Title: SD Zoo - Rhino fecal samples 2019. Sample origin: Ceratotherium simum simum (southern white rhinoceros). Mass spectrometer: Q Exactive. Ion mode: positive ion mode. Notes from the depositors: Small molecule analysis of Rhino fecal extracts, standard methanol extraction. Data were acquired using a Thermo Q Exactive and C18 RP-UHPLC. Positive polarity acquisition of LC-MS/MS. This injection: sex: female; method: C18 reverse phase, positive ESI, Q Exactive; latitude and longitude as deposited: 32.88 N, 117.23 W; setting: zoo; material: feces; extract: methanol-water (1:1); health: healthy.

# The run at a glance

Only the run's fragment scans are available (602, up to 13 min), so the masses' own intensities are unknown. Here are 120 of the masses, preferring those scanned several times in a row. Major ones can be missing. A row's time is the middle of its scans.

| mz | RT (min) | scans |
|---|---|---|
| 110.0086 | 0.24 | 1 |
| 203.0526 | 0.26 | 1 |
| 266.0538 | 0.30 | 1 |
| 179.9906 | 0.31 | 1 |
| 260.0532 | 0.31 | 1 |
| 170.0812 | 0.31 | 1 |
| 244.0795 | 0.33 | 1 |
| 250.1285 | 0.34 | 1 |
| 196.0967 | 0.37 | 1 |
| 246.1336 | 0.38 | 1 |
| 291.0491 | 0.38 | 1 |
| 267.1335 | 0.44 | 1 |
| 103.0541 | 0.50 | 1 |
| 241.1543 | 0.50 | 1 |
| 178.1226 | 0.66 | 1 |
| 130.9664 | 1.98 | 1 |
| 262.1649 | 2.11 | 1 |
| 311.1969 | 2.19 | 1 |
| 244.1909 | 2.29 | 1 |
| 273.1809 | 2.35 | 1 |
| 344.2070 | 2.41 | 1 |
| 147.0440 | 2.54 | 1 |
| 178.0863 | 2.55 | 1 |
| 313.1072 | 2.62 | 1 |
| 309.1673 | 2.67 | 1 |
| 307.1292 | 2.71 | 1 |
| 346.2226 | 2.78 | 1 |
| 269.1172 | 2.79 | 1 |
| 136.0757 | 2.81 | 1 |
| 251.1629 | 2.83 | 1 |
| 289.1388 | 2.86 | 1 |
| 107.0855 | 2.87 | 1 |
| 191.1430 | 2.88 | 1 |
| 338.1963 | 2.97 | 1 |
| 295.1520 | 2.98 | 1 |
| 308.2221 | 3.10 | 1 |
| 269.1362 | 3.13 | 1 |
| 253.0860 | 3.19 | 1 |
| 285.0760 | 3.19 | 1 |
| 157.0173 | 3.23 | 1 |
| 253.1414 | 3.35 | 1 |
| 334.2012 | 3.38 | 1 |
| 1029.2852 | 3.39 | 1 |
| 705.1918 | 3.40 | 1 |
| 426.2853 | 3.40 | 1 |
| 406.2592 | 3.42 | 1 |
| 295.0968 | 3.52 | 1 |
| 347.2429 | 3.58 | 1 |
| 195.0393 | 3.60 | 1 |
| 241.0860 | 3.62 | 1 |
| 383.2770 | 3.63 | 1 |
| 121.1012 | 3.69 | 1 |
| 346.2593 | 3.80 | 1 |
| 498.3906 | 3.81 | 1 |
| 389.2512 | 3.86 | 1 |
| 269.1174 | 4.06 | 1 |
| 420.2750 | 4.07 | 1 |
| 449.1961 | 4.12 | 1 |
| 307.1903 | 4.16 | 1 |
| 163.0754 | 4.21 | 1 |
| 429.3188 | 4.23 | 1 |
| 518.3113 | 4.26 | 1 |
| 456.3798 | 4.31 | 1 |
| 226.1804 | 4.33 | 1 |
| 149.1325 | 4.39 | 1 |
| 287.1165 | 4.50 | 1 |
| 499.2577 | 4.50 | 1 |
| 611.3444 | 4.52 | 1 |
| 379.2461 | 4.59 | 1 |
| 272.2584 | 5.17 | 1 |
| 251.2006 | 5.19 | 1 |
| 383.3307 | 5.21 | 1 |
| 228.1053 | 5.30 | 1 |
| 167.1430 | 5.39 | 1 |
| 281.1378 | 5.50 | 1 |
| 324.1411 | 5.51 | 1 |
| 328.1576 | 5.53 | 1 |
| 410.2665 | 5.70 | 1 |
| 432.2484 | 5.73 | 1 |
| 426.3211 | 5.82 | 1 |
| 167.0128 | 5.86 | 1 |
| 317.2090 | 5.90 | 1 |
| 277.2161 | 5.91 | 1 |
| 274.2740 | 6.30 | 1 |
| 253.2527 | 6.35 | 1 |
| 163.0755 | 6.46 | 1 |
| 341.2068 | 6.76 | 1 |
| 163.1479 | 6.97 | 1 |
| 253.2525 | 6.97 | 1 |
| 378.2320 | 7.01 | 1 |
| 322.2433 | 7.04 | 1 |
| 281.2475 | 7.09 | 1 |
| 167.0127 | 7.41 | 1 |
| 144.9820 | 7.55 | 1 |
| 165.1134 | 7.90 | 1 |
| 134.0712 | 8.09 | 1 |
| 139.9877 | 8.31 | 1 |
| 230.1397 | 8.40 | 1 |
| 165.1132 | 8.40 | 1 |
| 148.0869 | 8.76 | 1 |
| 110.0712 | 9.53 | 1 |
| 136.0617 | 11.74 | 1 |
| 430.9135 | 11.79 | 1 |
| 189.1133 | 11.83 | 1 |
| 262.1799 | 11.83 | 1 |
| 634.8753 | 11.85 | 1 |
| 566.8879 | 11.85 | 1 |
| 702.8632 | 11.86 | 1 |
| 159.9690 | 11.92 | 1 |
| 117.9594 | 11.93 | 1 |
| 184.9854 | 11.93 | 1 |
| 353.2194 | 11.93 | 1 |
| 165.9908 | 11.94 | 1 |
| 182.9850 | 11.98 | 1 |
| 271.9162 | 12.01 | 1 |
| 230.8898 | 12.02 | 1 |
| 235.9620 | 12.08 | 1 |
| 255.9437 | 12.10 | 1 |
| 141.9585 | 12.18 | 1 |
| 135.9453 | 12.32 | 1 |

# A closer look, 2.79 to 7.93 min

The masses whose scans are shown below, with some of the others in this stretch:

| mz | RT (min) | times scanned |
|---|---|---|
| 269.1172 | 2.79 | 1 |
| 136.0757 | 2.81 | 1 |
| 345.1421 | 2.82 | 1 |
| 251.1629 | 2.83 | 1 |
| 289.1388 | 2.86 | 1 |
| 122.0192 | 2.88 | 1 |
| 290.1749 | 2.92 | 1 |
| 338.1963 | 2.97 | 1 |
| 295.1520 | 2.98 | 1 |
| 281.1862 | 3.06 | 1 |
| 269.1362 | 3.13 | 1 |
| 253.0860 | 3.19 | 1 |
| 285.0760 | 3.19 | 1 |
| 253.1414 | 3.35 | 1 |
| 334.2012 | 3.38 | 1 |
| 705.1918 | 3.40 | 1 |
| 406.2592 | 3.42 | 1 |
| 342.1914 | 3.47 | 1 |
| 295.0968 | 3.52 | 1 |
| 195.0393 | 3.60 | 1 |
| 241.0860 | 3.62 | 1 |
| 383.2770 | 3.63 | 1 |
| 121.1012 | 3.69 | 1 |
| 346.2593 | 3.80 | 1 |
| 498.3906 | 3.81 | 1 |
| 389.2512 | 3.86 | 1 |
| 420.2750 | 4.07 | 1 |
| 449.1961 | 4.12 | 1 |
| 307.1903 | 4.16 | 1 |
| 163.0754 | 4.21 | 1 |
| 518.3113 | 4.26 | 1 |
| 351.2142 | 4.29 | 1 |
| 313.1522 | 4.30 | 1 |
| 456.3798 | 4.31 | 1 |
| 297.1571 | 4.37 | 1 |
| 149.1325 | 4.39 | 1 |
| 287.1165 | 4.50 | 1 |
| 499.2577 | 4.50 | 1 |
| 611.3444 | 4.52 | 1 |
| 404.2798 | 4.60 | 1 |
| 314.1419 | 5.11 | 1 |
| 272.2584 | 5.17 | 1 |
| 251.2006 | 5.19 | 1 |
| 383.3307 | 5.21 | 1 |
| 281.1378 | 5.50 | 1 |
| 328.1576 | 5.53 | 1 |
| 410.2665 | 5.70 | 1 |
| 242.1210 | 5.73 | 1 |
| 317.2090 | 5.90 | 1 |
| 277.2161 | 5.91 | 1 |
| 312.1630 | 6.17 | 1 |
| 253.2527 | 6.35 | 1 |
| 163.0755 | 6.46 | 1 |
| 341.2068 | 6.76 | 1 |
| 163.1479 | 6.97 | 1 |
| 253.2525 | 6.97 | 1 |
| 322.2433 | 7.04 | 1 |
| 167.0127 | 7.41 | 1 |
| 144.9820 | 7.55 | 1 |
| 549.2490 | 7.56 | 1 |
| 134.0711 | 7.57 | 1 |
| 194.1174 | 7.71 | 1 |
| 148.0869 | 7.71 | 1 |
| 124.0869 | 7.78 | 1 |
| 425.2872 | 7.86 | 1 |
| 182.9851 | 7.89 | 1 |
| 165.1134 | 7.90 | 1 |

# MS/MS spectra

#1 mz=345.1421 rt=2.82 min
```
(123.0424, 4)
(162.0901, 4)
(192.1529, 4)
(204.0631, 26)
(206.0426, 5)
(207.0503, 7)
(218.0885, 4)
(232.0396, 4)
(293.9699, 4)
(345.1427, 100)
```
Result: Tentative composition C16H22N2NaO5+.
Chance of each structure for C16H22N2O5 [M+Na]+:
CC(=O)NC(C(=O)NC(Cc1ccc(O)cc1)C(=O)O)C(C)C (in silico), p=10%
CCC(C)C(NC=O)C(=O)NC(Cc1ccc(O)cc1)C(=O)O (in silico), p=3%
other, p=87%
Fragment ions:
m/z 123.0424 C5H8NaO2+
m/z 204.0631 C9H11NNaO3+
m/z 206.0426 C8H9NNaO4+
m/z 207.0503 C8H10NNaO4+•
m/z 345.1427 precursor

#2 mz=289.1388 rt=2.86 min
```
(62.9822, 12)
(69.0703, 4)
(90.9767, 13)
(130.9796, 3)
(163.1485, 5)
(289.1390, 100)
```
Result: Small ions: 163.1485 C12H19+, 69.0703 C5H9+. No confident formula. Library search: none.

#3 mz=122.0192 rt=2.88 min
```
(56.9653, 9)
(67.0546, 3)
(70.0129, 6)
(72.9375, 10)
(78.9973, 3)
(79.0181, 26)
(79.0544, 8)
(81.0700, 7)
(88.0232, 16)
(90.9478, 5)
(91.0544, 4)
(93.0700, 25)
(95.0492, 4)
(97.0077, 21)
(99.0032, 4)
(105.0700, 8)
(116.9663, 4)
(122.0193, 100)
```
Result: No confident formula. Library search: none.

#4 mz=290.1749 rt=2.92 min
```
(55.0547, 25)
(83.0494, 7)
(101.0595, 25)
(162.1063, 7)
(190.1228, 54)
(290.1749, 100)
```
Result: Composition C17H24NO3+; not identified further.
Fragment ions:
m/z 55.0547 C4H7+
m/z 83.0494 C5H7O+
m/z 101.0595 C5H9O2+
m/z 190.1228 C12H16NO+
m/z 290.1749 precursor

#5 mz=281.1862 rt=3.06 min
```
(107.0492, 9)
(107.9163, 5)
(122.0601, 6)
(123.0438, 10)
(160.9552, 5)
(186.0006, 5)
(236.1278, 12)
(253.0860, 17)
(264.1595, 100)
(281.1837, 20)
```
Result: Composition C15H25N2O3+; not identified further.
Chance of each structure for C15H21NO3 [M+NH4]+:
Hydroxypethidine, CCOC(=O)C1(c2cccc(O)c2)CCN(C)CC1, p=17%
other, p=83%
Fragment ions:
m/z 107.0492 C7H7O+
m/z 122.0601 C7H8NO+
m/z 123.0438 C7H7O2+
m/z 236.1278 C13H18NO3+ (C2H7N lost)
m/z 264.1595 C15H22NO3+ (NH3 lost)
m/z 281.1837 precursor

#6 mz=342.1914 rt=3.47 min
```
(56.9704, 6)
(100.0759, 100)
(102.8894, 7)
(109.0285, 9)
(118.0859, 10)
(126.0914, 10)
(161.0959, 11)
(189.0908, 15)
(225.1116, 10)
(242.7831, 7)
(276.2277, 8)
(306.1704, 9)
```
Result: Likely formula C17H27NO6 ([M+H]+, ion C17H28NO6+). Likely class: Carboxylic acids and derivatives.
Fragment ions:
m/z 100.0759 C5H10NO+
m/z 109.0285 C6H5O2+
m/z 118.0859 C5H12NO2+
m/z 126.0914 C7H12NO+
m/z 161.0959 C11H13O+
m/z 225.1116 C12H17O4+
m/z 306.1704 C17H24NO4+ (2 H2O lost)

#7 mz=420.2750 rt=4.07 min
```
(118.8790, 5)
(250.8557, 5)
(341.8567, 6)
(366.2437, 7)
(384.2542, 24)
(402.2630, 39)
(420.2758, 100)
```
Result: Likely formula C24H37NO5 ([M+H]+, ion C24H38NO5+).
Chance of each structure for C24H37NO5 [M+H]+:
Aspochalasin E, CC1=CC2C=C(C)C(C)C3C(CC(C)C)NC(=O)C23C(=O)CC(O)C(O)C(O)CC1, p=20%
CC1=CC2C(O)C(C)=C(C)C3C(CC(C)C)NC(=O)C23C(=O)CC(O)C(O)CCC1, p=12%
CC1=CC2C3OC3(C)CCCC(O)C(O)CC(=O)C23C(=O)NC(CC(C)C)C3C1C (in silico), p=4%
other, p=64%
Fragment ions:
m/z 366.2437 C24H32NO2+ (3 H2O lost)
m/z 384.2542 C24H34NO3+ (2 H2O lost)
m/z 402.2630 C24H36NO4+ (H2O lost)
m/z 420.2758 precursor

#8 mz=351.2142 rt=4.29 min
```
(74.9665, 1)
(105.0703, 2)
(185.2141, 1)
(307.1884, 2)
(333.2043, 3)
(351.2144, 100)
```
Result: Tentative composition C18H32NaO5+.
Fragment ions:
m/z 105.0703 C8H9+
m/z 307.1884 C16H28NaO4+ (C2H4O lost)
m/z 333.2043 C18H30NaO4+ (H2O lost)
m/z 351.2144 precursor

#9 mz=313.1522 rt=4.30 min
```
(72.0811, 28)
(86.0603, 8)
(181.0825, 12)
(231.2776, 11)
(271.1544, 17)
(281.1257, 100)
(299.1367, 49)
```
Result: Tentative composition C16H22N2NaO3+. This scan alone may not settle the call.
Fragment ions:
m/z 72.0811 C4H10N+
m/z 86.0603 C4H8NO+
m/z 271.1544 C15H22NNaO2+•
m/z 281.1257 C15H18N2NaO2+ (CH4O lost)
m/z 299.1367 C15H20N2NaO3+ (CH2 lost)

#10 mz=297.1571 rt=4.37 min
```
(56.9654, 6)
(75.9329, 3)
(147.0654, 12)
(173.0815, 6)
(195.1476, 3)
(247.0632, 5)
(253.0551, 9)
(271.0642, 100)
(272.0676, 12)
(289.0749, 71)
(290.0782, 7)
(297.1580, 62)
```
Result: Probably not a sample metabolite as such: magnesium adduct ion, MgC9H27N3O4S+.

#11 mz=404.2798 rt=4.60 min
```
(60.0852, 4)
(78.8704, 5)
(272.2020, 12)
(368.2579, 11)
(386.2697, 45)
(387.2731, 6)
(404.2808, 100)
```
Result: Likely formula C24H37NO4 ([M+H]+, ion C24H38NO4+).
Fragment ions:
m/z 272.2020 C18H26NO+
m/z 368.2579 C24H34NO2+ (2 H2O lost)
m/z 386.2697 C24H36NO3+ (H2O lost)
m/z 404.2808 precursor

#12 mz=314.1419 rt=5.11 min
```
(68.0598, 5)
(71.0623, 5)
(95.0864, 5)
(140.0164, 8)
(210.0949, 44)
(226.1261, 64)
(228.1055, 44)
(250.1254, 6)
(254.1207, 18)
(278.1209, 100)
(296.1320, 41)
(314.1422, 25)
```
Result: Likely formula C15H23NO4S ([M+H]+, ion C15H24NO4S+).
Fragment ions:
m/z 95.0864 C7H11+
m/z 140.0164 C6H6NOS+
m/z 210.0949 C11H16NOS+
m/z 226.1261 C12H20NOS+ (C3H4O3 lost)
m/z 228.1055 C11H18NO2S+ (C4H6O2 lost)
m/z 250.1254 C14H20NOS+ (CH2O2 + H2O lost)
m/z 254.1207 C13H20NO2S+ (C2H4O2 lost)
m/z 278.1209 C15H20NO2S+ (2 H2O lost)
m/z 296.1320 C15H22NO3S+ (H2O lost)
m/z 314.1422 precursor

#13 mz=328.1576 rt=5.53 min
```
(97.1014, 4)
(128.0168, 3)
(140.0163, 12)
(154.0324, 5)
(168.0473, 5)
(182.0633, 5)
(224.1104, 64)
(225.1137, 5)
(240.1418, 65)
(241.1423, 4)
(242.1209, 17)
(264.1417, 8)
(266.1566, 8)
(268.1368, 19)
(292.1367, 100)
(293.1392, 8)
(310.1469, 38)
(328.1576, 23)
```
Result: Tentative composition C16H26NO4S+.
Fragment ions:
m/z 97.1014 C7H13+
m/z 140.0163 C6H6NOS+
m/z 154.0324 C7H8NOS+
m/z 168.0473 C8H10NOS+
m/z 182.0633 C9H12NOS+
m/z 224.1104 C12H18NOS+
m/z 240.1418 C13H22NOS+ (C3H4O3 lost)
m/z 242.1209 C12H20NO2S+ (C4H6O2 lost)
m/z 264.1417 C15H22NOS+ (CH2O2 + H2O lost)
m/z 266.1566 C15H24NOS+ (CH2O3 lost)
m/z 268.1368 C14H22NO2S+ (C2H4O2 lost)
m/z 292.1367 C16H22NO2S+ (2 H2O lost)
m/z 310.1469 C16H24NO3S+ (H2O lost)
m/z 328.1576 precursor

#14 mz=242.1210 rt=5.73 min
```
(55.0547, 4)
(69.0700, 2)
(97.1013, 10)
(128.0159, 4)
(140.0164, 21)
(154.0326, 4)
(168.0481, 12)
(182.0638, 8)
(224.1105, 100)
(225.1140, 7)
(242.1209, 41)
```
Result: Likely formula C12H19NO2S ([M+H]+, ion C12H20NO2S+).
Fragment ions:
m/z 97.1013 C7H13+
m/z 140.0164 C6H6NOS+
m/z 154.0326 C7H8NOS+ (C5H12O lost)
m/z 168.0481 C8H10NOS+ (C4H10O lost)
m/z 182.0638 C9H12NOS+ (C3H8O lost)
m/z 224.1105 C12H18NOS+ (H2O lost)
m/z 242.1209 precursor

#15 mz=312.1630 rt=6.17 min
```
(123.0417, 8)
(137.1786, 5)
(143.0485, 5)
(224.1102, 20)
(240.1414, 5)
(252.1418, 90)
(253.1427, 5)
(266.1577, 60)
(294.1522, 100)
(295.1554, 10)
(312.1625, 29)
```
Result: Likely formula C16H25NO3S ([M+H]+, ion C16H26NO3S+).
Fragment ions:
m/z 143.0485 C10H7O+
m/z 224.1102 C12H18NOS+ (C4H8O2 lost)
m/z 240.1414 C13H22NOS+ (C3H4O2 lost)
m/z 252.1418 C14H22NOS+ (C2H4O2 lost)
m/z 266.1577 C15H24NOS+ (CH2O2 lost)
m/z 294.1522 C16H24NO2S+ (H2O lost)
m/z 312.1625 precursor

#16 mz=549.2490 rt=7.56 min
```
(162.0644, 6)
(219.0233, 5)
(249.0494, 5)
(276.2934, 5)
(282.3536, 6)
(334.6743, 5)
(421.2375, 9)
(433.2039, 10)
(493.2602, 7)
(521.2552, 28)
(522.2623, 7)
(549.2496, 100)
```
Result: Precursor loses CO to 521.2552. No confident formula. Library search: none.

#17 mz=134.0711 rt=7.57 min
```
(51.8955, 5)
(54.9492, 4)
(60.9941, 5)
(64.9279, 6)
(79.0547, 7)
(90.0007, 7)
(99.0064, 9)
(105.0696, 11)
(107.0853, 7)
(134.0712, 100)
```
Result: Tentative composition C7H8N3+. This scan alone may not settle the call.

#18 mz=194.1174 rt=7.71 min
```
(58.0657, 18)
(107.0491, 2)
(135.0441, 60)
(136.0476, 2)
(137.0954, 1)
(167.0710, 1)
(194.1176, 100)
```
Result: [M]+ of C11H16NO2; best candidate, uncertain: (4-carboxyphenyl)methyl-trimethylazanium, C[N+](C)(C)Cc1ccc(C(=O)O)cc1.
Chance of each structure for C11H16NO2 [M]+:
(4-carboxyphenyl)methyl-trimethylazanium, C[N+](C)(C)Cc1ccc(C(=O)O)cc1, p=58%
(3-carboxyphenyl)methyl-trimethylazanium, C[N+](C)(C)Cc1cccc(C(=O)O)c1, p=6%
other, p=36%
Fragment ions:
m/z 58.0657 C3H8N+
m/z 135.0441 C8H7O2+ (C3H9N lost)
m/z 194.1176 precursor

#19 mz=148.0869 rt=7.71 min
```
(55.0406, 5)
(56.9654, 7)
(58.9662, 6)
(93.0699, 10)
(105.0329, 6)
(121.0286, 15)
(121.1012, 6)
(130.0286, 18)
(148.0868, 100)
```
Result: Tentative composition C8H10N3+. This scan alone may not settle the call.

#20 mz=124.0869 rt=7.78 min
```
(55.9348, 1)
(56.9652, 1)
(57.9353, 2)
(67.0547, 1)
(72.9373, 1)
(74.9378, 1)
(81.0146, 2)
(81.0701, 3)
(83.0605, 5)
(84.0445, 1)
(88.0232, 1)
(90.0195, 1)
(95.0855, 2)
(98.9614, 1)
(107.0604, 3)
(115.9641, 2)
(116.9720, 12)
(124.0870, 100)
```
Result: Composition C6H10N3+; not identified further.

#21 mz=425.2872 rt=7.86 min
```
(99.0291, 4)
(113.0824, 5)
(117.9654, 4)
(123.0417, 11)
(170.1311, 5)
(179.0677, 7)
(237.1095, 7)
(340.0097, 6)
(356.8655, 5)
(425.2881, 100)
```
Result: Tentative composition C22H42NaO6+.
Chance of each structure for C22H42O6 [M+Na]+:
Span 40, CCCCCCCCCCCCCCCC(=O)OCC(O)C1OCC(O)C1O, p=35%
other, p=65%
Fragment ions:
m/z 123.0417 C5H8NaO2+
m/z 179.0677 C8H12NaO3+
m/z 237.1095 C11H18NaO4+
m/z 425.2881 precursor

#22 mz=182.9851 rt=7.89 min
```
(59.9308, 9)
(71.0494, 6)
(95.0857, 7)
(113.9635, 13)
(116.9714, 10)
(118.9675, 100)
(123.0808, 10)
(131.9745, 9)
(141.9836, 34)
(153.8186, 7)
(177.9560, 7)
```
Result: Likely inorganic or metal-containing ion.

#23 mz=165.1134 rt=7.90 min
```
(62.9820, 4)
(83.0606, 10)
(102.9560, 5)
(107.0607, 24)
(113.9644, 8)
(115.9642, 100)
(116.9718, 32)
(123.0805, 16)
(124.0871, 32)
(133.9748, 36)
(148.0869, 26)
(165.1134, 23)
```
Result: Tentative composition C8H13N4+. Much of the strong signal is not assigned to this ion.

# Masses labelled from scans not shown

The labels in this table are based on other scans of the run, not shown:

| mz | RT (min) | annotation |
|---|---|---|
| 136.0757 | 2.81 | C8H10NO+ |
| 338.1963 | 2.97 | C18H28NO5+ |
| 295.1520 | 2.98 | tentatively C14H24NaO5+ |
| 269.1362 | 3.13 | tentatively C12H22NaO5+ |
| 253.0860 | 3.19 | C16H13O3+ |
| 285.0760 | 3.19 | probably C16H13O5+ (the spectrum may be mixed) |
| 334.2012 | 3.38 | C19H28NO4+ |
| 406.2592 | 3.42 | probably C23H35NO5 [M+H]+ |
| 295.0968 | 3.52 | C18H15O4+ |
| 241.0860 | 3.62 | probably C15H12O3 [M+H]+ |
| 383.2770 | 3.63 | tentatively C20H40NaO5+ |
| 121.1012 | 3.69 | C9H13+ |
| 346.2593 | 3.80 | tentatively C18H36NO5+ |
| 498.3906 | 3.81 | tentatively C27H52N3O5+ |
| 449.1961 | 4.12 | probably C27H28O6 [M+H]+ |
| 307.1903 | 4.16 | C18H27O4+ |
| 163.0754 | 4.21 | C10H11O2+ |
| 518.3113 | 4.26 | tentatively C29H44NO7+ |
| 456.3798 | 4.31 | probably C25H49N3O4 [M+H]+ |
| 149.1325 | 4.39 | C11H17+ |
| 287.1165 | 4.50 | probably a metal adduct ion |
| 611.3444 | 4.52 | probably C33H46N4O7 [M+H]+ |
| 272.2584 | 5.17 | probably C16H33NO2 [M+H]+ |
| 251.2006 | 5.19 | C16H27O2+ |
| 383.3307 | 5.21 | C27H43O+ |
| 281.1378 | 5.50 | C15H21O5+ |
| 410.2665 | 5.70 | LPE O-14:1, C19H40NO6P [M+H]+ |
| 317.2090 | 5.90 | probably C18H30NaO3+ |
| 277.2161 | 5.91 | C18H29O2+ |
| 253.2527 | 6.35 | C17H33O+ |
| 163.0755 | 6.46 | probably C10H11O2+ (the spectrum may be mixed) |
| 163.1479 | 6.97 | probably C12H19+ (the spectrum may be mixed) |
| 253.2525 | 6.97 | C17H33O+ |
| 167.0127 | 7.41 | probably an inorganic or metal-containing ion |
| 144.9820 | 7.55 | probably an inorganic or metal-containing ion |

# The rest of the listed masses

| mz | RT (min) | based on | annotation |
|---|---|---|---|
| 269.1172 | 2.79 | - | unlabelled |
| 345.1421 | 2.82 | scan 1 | tentatively C16H22N2NaO5+ |
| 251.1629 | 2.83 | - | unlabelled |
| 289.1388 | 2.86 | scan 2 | unlabelled |
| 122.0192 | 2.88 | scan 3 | unlabelled |
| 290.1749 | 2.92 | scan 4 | C17H24NO3+ |
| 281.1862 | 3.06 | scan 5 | C15H25N2O3+ |
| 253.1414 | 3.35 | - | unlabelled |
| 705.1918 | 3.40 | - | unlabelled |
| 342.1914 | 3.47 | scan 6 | probably C17H27NO6 [M+H]+ |
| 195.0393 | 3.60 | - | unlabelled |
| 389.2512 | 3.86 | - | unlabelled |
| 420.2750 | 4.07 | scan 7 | probably C24H37NO5 [M+H]+ |
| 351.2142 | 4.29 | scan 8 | tentatively C18H32NaO5+ |
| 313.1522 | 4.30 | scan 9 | tentatively C16H22N2NaO3+ |
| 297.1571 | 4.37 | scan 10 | probably a magnesium adduct ion |
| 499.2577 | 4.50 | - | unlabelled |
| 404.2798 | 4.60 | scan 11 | probably C24H37NO4 [M+H]+ |
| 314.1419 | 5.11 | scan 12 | probably C15H23NO4S [M+H]+ |
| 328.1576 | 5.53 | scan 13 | tentatively C16H26NO4S+ |
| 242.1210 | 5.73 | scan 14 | probably C12H19NO2S [M+H]+ |
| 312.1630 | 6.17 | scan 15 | probably C16H25NO3S [M+H]+ |
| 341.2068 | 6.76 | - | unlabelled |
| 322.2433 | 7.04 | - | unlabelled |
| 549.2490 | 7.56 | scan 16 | unlabelled |
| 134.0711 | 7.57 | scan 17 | tentatively C7H8N3+ |
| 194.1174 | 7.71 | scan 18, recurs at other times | tentatively (4-carboxyphenyl)methyl-trimethylazanium, C11H16NO2 [M]+, usually a lab contaminant (perhaps background, or a peak's tail) |
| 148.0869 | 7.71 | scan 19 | tentatively C8H10N3+ |
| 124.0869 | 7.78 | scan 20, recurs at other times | probably C6H10N3+ (perhaps background, or a peak's tail) |
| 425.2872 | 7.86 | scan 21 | tentatively C22H42NaO6+ |
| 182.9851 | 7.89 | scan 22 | probably an inorganic or metal-containing ion |
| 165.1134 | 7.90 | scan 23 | tentatively C8H13N4+ (the spectrum may be mixed) |